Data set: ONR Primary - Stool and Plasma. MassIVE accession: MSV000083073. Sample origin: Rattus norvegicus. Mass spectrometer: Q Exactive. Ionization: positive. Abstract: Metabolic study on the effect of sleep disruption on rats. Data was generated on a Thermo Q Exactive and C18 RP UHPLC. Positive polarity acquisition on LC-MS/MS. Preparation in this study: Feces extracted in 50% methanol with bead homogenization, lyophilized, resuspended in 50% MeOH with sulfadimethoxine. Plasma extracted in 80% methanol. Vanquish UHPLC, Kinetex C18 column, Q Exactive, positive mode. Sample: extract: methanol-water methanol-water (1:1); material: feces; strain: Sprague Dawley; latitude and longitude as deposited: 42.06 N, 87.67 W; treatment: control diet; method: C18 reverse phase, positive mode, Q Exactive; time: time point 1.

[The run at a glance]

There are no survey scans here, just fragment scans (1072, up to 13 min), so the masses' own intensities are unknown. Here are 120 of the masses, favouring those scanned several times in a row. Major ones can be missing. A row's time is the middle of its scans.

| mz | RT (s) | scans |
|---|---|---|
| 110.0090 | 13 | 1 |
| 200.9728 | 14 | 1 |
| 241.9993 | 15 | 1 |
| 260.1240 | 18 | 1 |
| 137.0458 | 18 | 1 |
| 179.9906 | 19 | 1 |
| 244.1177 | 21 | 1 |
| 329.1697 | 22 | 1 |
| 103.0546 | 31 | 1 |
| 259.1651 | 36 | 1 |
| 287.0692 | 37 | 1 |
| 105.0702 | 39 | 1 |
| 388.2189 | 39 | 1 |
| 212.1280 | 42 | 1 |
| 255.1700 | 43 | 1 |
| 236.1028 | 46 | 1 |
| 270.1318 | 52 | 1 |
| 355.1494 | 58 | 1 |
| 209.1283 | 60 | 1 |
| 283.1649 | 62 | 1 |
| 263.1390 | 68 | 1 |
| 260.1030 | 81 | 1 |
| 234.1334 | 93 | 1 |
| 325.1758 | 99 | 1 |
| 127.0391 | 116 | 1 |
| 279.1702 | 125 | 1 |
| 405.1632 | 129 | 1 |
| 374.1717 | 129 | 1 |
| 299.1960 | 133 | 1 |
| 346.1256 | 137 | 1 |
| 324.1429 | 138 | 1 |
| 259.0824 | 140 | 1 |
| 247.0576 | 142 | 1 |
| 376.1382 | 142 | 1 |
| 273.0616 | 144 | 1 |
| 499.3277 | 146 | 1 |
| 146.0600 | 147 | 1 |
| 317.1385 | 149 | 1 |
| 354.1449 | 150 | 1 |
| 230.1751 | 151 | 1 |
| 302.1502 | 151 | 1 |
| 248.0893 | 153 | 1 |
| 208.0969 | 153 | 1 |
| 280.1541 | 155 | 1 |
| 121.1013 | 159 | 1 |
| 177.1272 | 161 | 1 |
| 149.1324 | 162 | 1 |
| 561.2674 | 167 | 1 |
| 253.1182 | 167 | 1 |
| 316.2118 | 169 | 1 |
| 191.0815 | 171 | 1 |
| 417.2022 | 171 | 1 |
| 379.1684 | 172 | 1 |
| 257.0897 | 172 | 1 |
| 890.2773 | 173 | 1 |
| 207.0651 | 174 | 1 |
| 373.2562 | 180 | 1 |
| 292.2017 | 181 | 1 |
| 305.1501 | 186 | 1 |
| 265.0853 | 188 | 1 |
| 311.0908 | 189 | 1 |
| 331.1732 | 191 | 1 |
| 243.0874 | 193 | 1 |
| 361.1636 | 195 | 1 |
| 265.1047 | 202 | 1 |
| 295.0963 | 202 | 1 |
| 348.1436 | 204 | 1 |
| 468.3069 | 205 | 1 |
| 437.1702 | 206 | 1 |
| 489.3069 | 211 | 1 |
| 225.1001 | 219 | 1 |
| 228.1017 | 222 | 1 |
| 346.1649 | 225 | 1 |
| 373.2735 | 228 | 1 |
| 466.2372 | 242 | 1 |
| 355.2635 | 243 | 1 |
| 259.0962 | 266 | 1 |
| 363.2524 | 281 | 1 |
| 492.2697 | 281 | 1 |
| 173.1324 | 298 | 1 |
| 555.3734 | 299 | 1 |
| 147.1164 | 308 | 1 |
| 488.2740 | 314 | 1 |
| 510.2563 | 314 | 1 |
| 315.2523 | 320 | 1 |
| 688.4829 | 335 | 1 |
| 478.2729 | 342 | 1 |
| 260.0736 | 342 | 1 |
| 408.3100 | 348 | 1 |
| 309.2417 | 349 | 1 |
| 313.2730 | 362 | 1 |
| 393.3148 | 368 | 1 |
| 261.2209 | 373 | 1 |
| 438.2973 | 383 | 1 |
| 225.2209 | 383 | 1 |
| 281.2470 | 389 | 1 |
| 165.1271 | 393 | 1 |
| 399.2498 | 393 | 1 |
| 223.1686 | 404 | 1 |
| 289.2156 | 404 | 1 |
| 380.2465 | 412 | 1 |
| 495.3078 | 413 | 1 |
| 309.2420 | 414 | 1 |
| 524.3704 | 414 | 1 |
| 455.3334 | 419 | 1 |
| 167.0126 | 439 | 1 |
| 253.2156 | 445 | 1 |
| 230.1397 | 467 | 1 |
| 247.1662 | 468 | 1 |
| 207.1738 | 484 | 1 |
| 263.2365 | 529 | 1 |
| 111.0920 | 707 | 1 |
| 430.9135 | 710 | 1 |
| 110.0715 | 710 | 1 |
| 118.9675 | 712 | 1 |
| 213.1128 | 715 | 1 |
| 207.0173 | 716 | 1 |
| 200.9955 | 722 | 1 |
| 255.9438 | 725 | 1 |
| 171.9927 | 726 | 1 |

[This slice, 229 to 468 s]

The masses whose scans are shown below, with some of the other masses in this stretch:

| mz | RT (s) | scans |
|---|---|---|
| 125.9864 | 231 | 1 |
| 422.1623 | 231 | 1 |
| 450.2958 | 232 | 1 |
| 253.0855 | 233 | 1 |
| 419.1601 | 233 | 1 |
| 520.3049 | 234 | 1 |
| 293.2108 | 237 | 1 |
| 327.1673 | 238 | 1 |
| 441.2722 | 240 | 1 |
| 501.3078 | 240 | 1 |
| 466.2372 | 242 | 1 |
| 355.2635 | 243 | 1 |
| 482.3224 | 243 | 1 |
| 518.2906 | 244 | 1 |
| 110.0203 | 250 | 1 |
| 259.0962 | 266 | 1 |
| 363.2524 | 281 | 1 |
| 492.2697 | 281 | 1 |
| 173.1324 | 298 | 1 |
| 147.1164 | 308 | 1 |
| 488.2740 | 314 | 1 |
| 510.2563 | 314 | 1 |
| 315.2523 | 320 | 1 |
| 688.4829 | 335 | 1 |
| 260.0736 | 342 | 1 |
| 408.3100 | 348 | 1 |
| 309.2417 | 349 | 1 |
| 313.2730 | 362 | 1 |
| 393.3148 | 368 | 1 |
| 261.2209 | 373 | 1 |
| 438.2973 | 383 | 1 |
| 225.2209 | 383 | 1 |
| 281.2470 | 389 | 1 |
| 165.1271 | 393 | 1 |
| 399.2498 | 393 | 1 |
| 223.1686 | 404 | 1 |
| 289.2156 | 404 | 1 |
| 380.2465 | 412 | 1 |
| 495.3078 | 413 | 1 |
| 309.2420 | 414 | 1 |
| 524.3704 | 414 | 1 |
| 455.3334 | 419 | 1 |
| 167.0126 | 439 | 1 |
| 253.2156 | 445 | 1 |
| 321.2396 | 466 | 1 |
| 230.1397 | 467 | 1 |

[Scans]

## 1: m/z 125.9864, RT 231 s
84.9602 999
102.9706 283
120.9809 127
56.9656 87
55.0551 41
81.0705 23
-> Reads as calcium adduct ion (CaC3H4NO2+). Confidence 0.65.

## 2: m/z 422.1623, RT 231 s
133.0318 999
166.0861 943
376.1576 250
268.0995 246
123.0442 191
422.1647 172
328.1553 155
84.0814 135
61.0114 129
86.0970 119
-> Mass differences fit CH2O2 to 376.1576. Small ions: 123.0442 C7H7O2+, 86.0970 C5H12N+, 84.0814 C5H10N+.

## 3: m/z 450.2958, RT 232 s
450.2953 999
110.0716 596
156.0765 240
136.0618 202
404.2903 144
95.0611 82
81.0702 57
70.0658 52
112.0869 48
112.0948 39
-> Mass differences fit CH2O2 to 404.2903. Ion C24H40N3O5+, likely [M+H]+ of C24H39N3O5; structure open. Confidence 0.73. Class: Carboxylic acids and derivatives. A better scan would help confirm this.

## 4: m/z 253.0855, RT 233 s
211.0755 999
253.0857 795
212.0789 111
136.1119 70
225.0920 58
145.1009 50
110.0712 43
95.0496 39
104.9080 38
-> Mass differences fit C2H2O to 211.0755. Assigned product ions: 225.0920 C15H13O2+, 211.0755 C14H11O2+. Ion C16H13O3+, likely [M+H]+ of C16H12O3; structure open. Confidence 0.80.

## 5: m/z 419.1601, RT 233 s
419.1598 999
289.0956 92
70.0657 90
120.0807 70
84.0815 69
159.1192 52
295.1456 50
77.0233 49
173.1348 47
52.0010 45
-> Ion C19H28N2NaO5S+, likely [M+Na]+ of C19H28N2O5S; structure open. A better scan would help confirm this. Confidence 0.90.
Candidates for C19H28N2O5S [M+Na]+, with the chance of each:
- CC(C)(CO)C(O)C(=O)NCCC(=O)NCCSC(=O)Cc1ccccc1 (in silico) (0.17)
- something else (0.83)

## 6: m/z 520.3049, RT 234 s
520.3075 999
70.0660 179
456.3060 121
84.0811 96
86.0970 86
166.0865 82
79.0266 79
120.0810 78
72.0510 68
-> Ion formula probably C27H47NNaO5S+. A better scan would help confirm this. Confidence 0.64.

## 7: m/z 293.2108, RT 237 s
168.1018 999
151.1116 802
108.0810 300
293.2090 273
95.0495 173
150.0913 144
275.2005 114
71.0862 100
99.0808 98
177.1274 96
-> Mass differences fit H2O to 275.2005. Assigned product ions: 275.2005 C18H27O2+, 177.1274 C12H17O+, 151.1116 C10H15O+, 99.0808 C6H11O+, 95.0495 C6H7O+, 71.0862 C5H11+. The ion is C18H29O3+.

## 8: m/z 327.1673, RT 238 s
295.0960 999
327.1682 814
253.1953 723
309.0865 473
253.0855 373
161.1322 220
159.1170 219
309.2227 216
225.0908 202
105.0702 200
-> Ion formula probably C17H24N2NaO3+. A better scan would help confirm this.

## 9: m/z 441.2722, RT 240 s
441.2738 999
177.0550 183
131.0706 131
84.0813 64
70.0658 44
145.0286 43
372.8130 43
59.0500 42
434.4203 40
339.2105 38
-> Ion formula probably C24H38N2NaO4+. A better scan would help confirm this. Confidence 0.73.
Candidates for C24H38N2O4 [M+Na]+, with the chance of each:
- CCCCCCCCCC(=O)NCCCCNC(=O)C=Cc1ccc(O)c(OC)c1 (in silico) (0.12)
- something else (0.88)

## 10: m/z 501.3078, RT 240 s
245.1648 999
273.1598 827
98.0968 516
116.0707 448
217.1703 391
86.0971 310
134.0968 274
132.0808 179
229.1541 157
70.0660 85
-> Small ions: 134.0968 C9H12N+, 132.0808 C9H10N+, 116.0707 C5H10NO2+, 98.0968 C6H12N+, 86.0971 C5H12N+. Commonly read as 86.0971 (leucine or isoleucine immonium), though other structures fit.

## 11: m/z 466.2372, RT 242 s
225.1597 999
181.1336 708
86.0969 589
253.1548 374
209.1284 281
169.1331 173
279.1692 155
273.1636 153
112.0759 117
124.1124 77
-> Small ions: 124.1124 C8H14N+, 112.0759 C6H10NO+, 86.0969 C5H12N+. Commonly read as 86.0969 (leucine or isoleucine immonium), though other structures fit.

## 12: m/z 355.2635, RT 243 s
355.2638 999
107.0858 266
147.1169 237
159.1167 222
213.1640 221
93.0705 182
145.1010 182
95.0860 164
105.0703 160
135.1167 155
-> Small ions: 159.1167 C12H15+, 147.1169 C11H15+, 145.1010 C11H13+, 107.0858 C8H11+, 93.0705 C7H9+.

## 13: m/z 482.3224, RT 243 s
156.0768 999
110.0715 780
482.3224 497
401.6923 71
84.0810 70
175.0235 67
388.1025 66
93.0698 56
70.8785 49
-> Small ions: 156.0768 C6H10N3O2+, 110.0715 C5H8N3+, 93.0698 C7H9+, 84.0810 C5H10N+. Commonly read as 110.0715 (histidine immonium), though other structures fit. Tentative formulas, best first: C25H44N3O6+, score 0.17.

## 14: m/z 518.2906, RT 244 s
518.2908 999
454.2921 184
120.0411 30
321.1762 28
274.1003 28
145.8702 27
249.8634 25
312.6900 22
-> Ion formula probably C27H45NNaO5S+. A better scan would help confirm this. Confidence 0.69.

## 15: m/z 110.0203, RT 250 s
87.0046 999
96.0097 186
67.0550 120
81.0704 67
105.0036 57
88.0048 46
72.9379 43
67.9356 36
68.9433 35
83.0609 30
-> Reads as inorganic or metal-containing ion. A better scan would help confirm this. Confidence 0.88.

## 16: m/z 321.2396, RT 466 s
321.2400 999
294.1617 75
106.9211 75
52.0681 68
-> Ion formula probably C18H34NaO3+. Another ion of the same compound would help confirm this.

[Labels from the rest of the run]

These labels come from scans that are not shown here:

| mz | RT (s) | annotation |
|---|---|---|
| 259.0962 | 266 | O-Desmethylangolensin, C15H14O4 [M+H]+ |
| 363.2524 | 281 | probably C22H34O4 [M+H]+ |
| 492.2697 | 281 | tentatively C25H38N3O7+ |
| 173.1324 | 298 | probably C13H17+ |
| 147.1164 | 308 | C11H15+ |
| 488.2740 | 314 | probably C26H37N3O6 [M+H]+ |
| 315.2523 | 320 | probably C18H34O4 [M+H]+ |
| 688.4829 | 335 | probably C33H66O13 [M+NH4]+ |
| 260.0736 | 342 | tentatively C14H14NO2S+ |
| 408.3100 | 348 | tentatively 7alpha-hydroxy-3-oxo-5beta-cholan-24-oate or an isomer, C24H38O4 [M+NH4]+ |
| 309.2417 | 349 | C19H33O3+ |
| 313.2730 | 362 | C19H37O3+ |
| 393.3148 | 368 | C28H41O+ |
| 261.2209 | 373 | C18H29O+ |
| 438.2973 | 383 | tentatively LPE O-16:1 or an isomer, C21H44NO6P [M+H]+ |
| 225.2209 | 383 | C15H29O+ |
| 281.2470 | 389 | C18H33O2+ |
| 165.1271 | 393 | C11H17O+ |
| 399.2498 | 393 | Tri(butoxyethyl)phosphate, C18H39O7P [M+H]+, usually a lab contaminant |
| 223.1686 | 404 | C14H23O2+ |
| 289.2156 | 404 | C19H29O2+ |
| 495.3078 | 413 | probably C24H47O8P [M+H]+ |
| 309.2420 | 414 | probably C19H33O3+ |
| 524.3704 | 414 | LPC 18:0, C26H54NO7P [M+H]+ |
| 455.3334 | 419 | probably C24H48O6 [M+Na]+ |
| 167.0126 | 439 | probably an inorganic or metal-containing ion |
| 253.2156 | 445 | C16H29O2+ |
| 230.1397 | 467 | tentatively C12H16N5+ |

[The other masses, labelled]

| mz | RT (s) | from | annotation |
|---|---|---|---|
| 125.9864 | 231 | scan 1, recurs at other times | probably a calcium adduct ion (perhaps background, or a peak's tail) |
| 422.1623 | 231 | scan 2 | no label |
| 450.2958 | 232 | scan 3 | probably C24H39N3O5 [M+H]+ |
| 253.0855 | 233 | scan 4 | probably C16H12O3 [M+H]+ |
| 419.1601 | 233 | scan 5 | probably C19H28N2O5S [M+Na]+ |
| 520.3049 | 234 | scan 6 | tentatively C27H47NNaO5S+ |
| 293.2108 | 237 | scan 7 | probably C18H29O3+ |
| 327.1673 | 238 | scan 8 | tentatively C17H24N2NaO3+ |
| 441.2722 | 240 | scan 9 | tentatively C24H38N2NaO4+ |
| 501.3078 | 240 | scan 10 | no label |
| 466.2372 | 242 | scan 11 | no label |
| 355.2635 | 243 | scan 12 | no label |
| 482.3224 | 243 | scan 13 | no label |
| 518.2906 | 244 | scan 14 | tentatively C27H45NNaO5S+ |
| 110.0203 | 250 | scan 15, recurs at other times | probably an inorganic or metal-containing ion (perhaps background, or a peak's tail) |
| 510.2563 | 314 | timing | probably [M+Na]+ of the molecule that gives 488.2740 (C26H37N3O6) |
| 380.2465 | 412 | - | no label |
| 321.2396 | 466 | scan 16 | tentatively C18H34NaO3+ |

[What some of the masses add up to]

- At 314 s, 2 masses probably come from one molecule, C26H37N3O6: 488.2740 [M+H]+ and 510.2563 [M+Na]+.